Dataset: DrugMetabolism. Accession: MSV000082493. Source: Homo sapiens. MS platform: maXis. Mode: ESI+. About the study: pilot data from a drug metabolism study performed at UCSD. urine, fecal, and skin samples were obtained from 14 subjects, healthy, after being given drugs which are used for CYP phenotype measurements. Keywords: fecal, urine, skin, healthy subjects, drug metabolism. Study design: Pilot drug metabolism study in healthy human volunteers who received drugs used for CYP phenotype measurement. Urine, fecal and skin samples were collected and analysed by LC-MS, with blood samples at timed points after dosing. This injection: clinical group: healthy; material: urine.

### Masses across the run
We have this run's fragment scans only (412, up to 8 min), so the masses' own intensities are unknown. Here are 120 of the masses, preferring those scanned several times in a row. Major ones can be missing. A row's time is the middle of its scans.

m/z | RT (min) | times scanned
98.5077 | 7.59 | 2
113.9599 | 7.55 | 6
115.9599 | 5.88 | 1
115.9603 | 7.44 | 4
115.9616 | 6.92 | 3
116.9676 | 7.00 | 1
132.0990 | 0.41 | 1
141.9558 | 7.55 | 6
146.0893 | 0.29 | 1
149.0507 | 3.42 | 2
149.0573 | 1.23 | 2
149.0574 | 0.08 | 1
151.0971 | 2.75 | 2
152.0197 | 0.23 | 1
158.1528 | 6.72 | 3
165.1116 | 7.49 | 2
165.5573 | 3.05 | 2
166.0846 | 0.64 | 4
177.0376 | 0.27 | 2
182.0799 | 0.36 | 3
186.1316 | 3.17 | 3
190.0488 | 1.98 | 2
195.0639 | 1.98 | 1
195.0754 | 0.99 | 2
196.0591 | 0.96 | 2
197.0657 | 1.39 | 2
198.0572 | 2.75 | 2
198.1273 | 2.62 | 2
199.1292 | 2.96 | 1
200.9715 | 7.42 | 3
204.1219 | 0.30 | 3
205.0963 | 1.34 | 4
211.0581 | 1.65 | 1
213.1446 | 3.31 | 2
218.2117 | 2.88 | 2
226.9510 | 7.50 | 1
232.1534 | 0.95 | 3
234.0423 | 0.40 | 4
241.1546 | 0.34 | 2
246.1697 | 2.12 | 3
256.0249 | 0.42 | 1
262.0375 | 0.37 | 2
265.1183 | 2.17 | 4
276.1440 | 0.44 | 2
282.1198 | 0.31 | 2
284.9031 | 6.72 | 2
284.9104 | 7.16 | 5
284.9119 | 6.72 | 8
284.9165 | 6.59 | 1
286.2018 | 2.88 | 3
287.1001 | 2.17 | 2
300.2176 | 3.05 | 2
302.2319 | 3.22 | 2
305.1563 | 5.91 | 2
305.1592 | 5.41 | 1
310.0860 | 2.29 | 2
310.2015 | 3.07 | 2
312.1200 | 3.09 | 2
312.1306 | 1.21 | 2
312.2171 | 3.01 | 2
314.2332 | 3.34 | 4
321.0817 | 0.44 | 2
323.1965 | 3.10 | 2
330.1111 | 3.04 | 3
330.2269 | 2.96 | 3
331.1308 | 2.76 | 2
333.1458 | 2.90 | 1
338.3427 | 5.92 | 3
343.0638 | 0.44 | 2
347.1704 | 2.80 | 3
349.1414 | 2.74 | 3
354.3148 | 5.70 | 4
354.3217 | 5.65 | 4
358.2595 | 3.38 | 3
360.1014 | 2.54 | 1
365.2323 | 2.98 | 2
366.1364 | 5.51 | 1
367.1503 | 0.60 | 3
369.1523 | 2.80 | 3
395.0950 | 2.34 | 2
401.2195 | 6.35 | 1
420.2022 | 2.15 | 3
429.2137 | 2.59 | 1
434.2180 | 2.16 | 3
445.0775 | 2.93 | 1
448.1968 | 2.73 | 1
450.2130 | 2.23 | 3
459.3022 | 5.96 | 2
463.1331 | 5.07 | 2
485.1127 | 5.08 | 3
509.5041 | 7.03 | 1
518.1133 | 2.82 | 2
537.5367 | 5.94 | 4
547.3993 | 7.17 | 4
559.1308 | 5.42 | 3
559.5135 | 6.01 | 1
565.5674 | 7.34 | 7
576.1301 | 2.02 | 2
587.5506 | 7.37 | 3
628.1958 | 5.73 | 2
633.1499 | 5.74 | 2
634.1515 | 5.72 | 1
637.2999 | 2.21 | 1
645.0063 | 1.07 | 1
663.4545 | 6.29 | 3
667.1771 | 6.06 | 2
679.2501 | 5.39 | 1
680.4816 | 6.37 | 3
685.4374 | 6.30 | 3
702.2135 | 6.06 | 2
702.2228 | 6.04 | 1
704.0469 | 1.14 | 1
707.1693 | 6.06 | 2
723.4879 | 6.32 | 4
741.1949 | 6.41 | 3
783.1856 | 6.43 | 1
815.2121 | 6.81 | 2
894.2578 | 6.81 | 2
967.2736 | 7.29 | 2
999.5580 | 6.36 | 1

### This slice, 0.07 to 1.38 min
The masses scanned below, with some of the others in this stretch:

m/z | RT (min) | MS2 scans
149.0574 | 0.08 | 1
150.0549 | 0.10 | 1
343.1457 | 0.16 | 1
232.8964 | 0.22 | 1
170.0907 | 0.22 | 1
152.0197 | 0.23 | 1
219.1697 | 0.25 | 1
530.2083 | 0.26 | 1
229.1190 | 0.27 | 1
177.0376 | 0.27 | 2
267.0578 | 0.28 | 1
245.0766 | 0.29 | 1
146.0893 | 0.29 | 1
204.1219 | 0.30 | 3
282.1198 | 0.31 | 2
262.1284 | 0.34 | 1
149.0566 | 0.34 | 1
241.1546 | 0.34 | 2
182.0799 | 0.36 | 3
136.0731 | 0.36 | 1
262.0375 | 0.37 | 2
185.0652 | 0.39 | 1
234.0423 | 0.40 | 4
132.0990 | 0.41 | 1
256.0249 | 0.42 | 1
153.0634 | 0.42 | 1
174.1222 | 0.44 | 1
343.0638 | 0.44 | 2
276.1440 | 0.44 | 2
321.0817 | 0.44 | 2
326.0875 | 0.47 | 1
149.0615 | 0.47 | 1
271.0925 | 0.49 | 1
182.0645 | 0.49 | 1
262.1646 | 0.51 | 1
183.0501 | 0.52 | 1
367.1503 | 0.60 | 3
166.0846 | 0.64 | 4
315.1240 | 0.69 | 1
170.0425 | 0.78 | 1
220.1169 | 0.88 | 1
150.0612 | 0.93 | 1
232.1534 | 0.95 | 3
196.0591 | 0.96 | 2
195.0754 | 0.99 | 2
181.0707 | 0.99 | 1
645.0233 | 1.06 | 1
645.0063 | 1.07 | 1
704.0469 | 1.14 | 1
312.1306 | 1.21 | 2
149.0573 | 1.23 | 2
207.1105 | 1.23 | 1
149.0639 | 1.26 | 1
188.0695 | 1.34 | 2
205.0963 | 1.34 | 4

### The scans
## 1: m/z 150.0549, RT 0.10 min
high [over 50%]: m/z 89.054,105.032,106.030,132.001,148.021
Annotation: Ion C8H8NO2+, likely [M+H]+ of C8H7NO2; structure open.

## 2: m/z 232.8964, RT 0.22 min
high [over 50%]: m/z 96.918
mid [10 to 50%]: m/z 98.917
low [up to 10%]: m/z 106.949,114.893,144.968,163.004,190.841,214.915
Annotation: Likely inorganic or metal-containing ion. (p = 0.80)

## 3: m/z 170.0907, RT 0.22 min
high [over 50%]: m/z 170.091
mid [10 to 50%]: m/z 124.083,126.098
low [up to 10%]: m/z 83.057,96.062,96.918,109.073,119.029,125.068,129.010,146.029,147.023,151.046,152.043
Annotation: Ion formula C7H12N3O2+; adduct and structure open. This scan alone may not settle the call.

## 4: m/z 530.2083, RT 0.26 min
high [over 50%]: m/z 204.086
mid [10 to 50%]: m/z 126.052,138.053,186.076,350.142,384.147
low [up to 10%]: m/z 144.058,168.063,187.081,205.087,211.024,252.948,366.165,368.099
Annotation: Ion C20H36NO15+, likely [M+H]+ of C20H35NO15; structure open. (p = 0.99).
Assigned peaks: 384.147 = C14H26NO11+ | 350.142 = C14H24NO9+ | 204.086 = C8H14NO5+ | 186.076 = C8H12NO4+ | 138.053 = C7H8NO2+
Possible structures for C20H35NO15 [M+H]+ (probability): Glycan A-Trisaccharide, CC(=O)NC1C(OC2C(O)C(CO)OC(O)C2OC2OC(C)C(O)C(O)C2O)OC(CO)C(O)C1O 0.06 | globo-H, CC(=O)NC1C(O)OC(CO)C(O)C1OC1OC(CO)C(O)C(O)C1OC1OC(C)C(O)C(O)C1O 0.05 | alpha-Fucp-(1->3)-GlcpNAc-(1->2)-Manp, CC(=O)NC1C(OC2C(O)OC(CO)C(O)C2O)OC(CO)C(O)C1OC1OC(C)C(O)C(O)C1O 0.05 | something else 0.84

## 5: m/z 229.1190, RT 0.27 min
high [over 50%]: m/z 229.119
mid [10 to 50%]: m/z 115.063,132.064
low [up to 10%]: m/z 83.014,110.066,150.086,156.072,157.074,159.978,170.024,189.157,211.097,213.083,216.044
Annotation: The ion at 115.063 would be the monomer if this is a proton-bound dimer. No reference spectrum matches. No confident formula. Fragments with one fitting formula: 132.064 C5H10NO3+, 83.014 C4H3O2+.

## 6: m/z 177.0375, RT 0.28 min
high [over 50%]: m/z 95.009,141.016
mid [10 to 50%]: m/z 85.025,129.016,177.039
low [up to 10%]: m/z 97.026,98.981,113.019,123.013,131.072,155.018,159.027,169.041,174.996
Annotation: Ion formula C6H9O6+; adduct and structure open. This scan alone may not settle the call.

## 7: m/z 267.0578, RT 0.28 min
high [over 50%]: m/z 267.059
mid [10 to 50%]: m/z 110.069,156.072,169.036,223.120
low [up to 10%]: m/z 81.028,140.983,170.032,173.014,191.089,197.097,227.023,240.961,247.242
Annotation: Ion formula C9H12N2NaO6+; adduct and structure open. This ion alone may not settle the call.

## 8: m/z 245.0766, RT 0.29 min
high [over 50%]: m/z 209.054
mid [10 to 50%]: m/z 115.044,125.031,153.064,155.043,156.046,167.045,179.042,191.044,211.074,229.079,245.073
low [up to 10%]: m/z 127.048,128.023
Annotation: [M+H]+ of C9H12N2O6. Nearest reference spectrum Pseudouridine, OCC1OC(c2cnc(O)nc2O)C(O)C1O; the fit is partial, so an isomer is as likely.
Assigned peaks: 209.054 = C9H9N2O4+ | 191.044 = C9H7N2O3+ | 167.045 = C7H7N2O3+ | 155.043 = C6H7N2O3+ | 153.064 = C7H9N2O2+

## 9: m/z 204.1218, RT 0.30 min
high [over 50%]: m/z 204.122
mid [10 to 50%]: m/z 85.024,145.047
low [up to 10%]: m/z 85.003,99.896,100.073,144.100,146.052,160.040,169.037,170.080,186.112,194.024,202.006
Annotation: Ion formula C9H18NO4+; adduct and structure open.

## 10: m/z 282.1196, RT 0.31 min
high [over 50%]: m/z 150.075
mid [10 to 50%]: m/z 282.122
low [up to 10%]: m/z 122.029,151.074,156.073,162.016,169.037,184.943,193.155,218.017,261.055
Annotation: Ion formula C11H16N5O4+; adduct and structure open. (p = 0.99) Likely class: Purine nucleosides.

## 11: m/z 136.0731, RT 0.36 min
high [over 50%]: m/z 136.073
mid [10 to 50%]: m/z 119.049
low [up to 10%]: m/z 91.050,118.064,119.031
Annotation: Best ion formula, uncertain: C6H11NNaO+.

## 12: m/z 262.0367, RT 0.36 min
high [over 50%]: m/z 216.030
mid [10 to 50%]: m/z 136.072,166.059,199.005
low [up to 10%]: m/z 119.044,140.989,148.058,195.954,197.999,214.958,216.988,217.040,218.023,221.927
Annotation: Tentatively tyrosine O-sulfate, NC(Cc1ccc(OS(=O)(=O)O)cc1)C(=O)O (C9H11NO6S, [M+H]+). (p = 0.70). Likely class: Carboxylic acids and derivatives.
Assigned peaks: 216.030 = C8H10NO4S+ | 199.005 = C8H7O4S+
Possible structures for C9H11NO6S [M+H]+ (probability): tyrosine O-sulfate, NC(Cc1ccc(OS(=O)(=O)O)cc1)C(=O)O 0.70 | something else 0.30

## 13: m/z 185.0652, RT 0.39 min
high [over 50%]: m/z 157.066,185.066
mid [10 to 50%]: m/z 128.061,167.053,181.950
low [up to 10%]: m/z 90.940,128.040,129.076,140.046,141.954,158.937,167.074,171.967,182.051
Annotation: Ion formula C6H9N4O3+; adduct and structure open. This scan alone may not settle the call.

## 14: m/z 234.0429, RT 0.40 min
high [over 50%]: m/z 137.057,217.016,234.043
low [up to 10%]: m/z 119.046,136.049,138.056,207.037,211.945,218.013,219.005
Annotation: Ion formula C8H12NO5S+; adduct and structure open. (p = 0.96). Likely class: Organic sulfuric acids and derivatives. This scan alone may not settle the call.
Assigned peaks: 234.043 = precursor | 217.016 = C8H9O5S+

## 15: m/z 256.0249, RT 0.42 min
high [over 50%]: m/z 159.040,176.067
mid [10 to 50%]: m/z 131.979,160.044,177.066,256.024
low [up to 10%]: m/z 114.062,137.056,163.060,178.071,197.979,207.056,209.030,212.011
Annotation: Ion C8H11NNaO5S+, likely [M+Na]+ of C8H11NO5S; structure open. This ion alone may not settle the call. (p = 0.93).
Assigned peaks: 256.024 = precursor | 176.067 = C8H11NNaO2+ | 163.060 = C6H11O5+ | 159.040 = C8H8NaO2+ | 137.056 = C6H10NaO2+

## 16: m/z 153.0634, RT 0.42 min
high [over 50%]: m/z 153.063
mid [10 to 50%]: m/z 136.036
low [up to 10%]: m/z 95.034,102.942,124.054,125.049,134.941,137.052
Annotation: Best ion formula, uncertain: C5H10N2NaO2+. This scan alone may not settle the call. (p = 0.80).
Assigned peaks: 153.063 = precursor | 136.036 = C5H7NNaO2+

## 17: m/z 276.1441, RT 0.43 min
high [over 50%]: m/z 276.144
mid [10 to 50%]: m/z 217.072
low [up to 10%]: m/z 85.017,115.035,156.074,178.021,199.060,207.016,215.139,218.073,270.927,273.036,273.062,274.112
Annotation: Best ion formula, uncertain: C12H22NO6+. This scan alone may not settle the call.

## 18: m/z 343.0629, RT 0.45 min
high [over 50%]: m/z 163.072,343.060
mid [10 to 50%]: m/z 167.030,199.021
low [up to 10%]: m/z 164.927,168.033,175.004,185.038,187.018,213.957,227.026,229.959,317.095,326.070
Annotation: Best ion formula, uncertain: C12H16NaO10+. This scan alone may not settle the call. (p = 0.86).
Assigned peaks: 343.060 = precursor | 199.021 = C6H8NaO6+ | 167.030 = C6H8NaO4+ | 163.072 = C8H12NaO2+

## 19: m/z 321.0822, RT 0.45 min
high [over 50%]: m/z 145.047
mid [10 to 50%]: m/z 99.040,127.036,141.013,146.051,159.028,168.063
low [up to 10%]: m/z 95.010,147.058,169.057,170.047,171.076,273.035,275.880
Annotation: Ion C12H17O10+, likely [M+H]+ of C12H16O10; structure open. Much of the strong signal is not assigned to this ion.

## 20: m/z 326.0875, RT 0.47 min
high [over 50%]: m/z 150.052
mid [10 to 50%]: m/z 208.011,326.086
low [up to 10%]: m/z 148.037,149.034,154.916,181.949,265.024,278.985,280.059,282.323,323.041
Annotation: Ion formula C14H16NO8+; adduct and structure open. This scan alone may not settle the call. (p = 0.97).
Assigned peaks: 326.086 = precursor | 148.037 = C8H6NO2+

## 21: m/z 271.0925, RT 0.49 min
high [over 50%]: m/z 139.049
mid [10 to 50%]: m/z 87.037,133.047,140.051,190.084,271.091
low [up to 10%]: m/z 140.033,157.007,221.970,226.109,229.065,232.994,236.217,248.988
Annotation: Ion C11H15N2O6+, likely [M+H]+ of C11H14N2O6; structure open. This scan alone may not settle the call. (p = 0.80).
Assigned peaks: 271.091 = precursor | 140.033 = C6H6NO3+ | 139.049 = C6H7N2O2+
Possible structures for C11H14N2O6 [M+H]+ (probability): 1 Beta-ribofuranosylpyridin-4-one 3-carboxamide, NC(=O)c1cn(C2OC(CO)C(O)C2O)ccc1=O 0.13 | NC(=O)c1cccn(C2OC(CO)C(O)C2O)c1=O 0.05 | something else 0.82

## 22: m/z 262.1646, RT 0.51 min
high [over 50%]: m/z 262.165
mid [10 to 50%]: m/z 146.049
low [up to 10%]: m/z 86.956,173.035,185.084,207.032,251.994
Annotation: Best ion formula, uncertain: C12H24NO5+. This scan alone may not settle the call.

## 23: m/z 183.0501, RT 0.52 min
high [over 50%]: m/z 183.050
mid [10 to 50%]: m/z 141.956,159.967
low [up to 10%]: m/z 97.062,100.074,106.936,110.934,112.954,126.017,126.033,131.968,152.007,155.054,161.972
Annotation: Best ion formula, uncertain: C6H7N4O3+. This scan alone may not settle the call.

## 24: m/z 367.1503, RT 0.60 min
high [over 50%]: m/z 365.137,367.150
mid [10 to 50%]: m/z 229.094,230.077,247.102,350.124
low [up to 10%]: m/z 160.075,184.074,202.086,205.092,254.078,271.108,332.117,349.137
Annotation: Ion formula C17H23N2O7+; adduct and structure open. This scan alone may not settle the call.

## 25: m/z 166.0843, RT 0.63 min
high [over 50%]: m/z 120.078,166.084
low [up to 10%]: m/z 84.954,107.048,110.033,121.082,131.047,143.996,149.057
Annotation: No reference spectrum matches. Formula candidates: C7H13NNaO2+ 0.13. Mass differences fit CH2O2 to 120.078.

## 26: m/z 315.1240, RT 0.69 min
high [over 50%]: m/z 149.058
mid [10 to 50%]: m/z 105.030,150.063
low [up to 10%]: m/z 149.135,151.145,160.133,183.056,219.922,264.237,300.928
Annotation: Likely Diethylene glycol dibenzoate, O=C(OCCOCCOC(=O)c1ccccc1)c1ccccc1 (C18H18O5, [M+H]+). (p = 0.88).
Assigned peaks: 149.058 = C9H9O2+ (piece *CCOC(=O)c1ccccc1)
Possible structures for C18H18O5 [M+H]+ (probability): Diethylene glycol dibenzoate, O=C(OCCOCCOC(=O)c1ccccc1)c1ccccc1 0.88 | something else 0.12

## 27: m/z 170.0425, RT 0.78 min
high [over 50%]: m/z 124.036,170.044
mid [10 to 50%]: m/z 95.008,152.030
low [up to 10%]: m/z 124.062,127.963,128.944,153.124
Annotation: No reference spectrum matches. Formula candidates: C5H9NNaO4+ 0.51. If right, neutral C5H9NO4, [M+Na]+. Under C5H9NNaO4+: assigned product ions: 152.030 C5H7NNaO3+, 124.036 C4H7NNaO2+, 95.008 C3H4NaO2+. Mass differences fit H2O to 152.030, CH2O2 to 124.036.

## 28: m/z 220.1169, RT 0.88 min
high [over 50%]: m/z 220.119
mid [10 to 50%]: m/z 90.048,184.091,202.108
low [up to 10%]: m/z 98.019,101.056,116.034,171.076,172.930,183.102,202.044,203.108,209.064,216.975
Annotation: Ion formula C9H18NO5+; adduct and structure open. This scan alone may not settle the call.

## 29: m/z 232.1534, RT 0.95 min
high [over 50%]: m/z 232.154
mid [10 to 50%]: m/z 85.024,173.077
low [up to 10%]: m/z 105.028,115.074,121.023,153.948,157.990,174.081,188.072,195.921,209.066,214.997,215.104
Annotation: Ion formula C11H22NO4+; adduct and structure open. This scan alone may not settle the call.

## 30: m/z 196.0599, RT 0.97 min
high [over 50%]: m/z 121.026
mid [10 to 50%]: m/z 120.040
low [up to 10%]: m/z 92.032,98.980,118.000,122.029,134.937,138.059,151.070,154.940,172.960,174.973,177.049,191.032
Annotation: Ion formula C9H10NO4+; adduct and structure open. This scan alone may not settle the call. Much of the strong signal is not assigned to this ion.

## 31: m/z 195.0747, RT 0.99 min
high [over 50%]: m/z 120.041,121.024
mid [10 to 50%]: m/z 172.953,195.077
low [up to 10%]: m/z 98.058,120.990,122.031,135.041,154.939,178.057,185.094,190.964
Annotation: Ion formula C9H11N2O3+; adduct and structure open. This scan alone may not settle the call. Much of the strong signal is not assigned to this ion.

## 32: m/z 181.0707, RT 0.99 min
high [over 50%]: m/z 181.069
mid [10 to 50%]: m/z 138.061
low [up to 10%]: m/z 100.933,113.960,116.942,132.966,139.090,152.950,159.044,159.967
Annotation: Ion formula C7H9N4O2+; adduct and structure open. This scan alone may not settle the call.

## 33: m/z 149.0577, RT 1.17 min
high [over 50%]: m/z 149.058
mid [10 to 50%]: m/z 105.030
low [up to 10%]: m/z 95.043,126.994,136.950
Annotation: Best ion formula, uncertain: C7H10NaO2+. This scan alone may not settle the call. (p = 0.72).
Assigned peaks: 149.058 = precursor | 105.030 = C5H6NaO+

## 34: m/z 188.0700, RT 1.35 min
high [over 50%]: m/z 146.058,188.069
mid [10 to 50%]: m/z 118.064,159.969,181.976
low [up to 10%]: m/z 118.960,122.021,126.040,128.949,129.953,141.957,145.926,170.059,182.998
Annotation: Ion formula C11H10NO2+; adduct and structure open. (p = 0.99).
Assigned peaks: 188.069 = precursor | 170.059 = C11H8NO+ | 146.058 = C9H8NO+ | 118.064 = C8H8N+

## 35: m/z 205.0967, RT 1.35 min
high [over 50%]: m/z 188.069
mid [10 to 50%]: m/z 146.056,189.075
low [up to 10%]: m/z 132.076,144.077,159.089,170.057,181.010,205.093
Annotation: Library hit: Tryptophan; C11H12N2O2; [M+H]+; NC(Cc1c[nH]c2ccccc12)C(=O)O. The isomer O=C(O)CNCc1c[nH]c2ccccc12 fits about as well.
Assigned peaks: 188.069 = C11H10NO2+

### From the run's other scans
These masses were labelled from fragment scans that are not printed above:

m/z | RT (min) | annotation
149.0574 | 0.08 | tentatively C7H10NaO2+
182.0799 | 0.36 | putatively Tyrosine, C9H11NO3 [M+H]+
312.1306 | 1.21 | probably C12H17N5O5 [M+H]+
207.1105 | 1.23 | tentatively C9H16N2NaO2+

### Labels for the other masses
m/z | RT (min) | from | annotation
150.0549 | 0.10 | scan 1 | probably C8H7NO2 [M+H]+
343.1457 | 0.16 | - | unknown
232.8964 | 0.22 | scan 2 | probably an inorganic or metal-containing ion
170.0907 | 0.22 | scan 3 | probably C7H12N3O2+
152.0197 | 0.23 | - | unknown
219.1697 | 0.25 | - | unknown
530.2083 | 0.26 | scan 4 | probably C20H35NO15 [M+H]+
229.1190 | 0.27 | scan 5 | unknown
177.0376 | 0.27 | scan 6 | probably C6H9O6+
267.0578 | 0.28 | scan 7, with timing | probably [M+Na]+ of the molecule that gives 245.0766 (tentatively Pseudouridine or an isomer)
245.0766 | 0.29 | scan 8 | tentatively Pseudouridine or an isomer, C9H12N2O6 [M+H]+
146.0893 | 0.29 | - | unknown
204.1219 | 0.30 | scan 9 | probably C9H18NO4+
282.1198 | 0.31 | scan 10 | C11H16N5O4+
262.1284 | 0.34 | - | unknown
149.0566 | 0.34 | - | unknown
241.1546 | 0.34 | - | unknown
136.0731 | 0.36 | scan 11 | tentatively C6H11NNaO+
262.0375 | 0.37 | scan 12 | tentatively tyrosine O-sulfate, C9H11NO6S [M+H]+
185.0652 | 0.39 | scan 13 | probably C6H9N4O3+
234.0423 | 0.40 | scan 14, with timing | probably [M+H]+ of the molecule that gives 256.0249 (C8H11NO5S)
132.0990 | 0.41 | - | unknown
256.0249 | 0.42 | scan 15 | probably C8H11NO5S [M+Na]+
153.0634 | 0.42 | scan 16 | tentatively C5H10N2NaO2+
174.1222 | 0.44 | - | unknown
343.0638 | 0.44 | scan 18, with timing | probably [M+Na]+ of the molecule that gives 321.0817 (C12H16O10)
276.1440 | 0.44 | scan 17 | tentatively C12H22NO6+
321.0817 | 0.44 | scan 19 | probably C12H16O10 [M+H]+ (the spectrum may be mixed)
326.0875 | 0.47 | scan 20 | probably C14H16NO8+
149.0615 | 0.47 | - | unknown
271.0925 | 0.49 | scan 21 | probably C11H14N2O6 [M+H]+
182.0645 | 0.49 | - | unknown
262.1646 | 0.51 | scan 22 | tentatively C12H24NO5+
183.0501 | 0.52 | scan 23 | tentatively C6H7N4O3+
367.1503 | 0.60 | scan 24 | probably C17H23N2O7+
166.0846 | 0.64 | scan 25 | unknown
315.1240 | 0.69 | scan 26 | likely Diethylene glycol dibenzoate, C18H18O5 [M+H]+, usually a lab contaminant
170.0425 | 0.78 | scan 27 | unknown
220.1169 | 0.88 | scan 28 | probably C9H18NO5+
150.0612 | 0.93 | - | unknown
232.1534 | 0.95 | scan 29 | probably C11H22NO4+
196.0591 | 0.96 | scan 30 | probably C9H10NO4+ (the spectrum may be mixed)
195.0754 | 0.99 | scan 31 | probably C9H11N2O3+ (the spectrum may be mixed)
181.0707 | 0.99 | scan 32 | probably C7H9N4O2+
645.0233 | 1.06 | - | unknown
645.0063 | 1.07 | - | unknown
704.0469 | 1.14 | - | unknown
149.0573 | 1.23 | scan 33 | tentatively C7H10NaO2+
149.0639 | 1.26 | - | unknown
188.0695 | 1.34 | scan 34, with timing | probably [M+H-NH3]+ of the molecule that gives 205.0963 (putatively Tryptophan or an isomer)
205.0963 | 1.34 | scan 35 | putatively Tryptophan or an isomer, C11H12N2O2 [M+H]+

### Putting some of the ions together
- At 0.29 min, 2 masses probably come from one molecule, tentatively Pseudouridine or an isomer (C9H12N2O6): 245.0766 [M+H]+ and 267.0578 [M+Na]+.
- At 0.42 min, 2 masses probably come from one molecule, C8H11NO5S: 256.0249 [M+Na]+ and 234.0423 [M+H]+.
- At 0.44 min, 2 masses probably come from one molecule, C12H16O10: 321.0817 [M+H]+ and 343.0638 [M+Na]+.
- At 1.34 min, 2 masses probably come from one molecule, putatively Tryptophan or an isomer (C11H12N2O2): 205.0963 [M+H]+ and 188.0695 [M+H-NH3]+.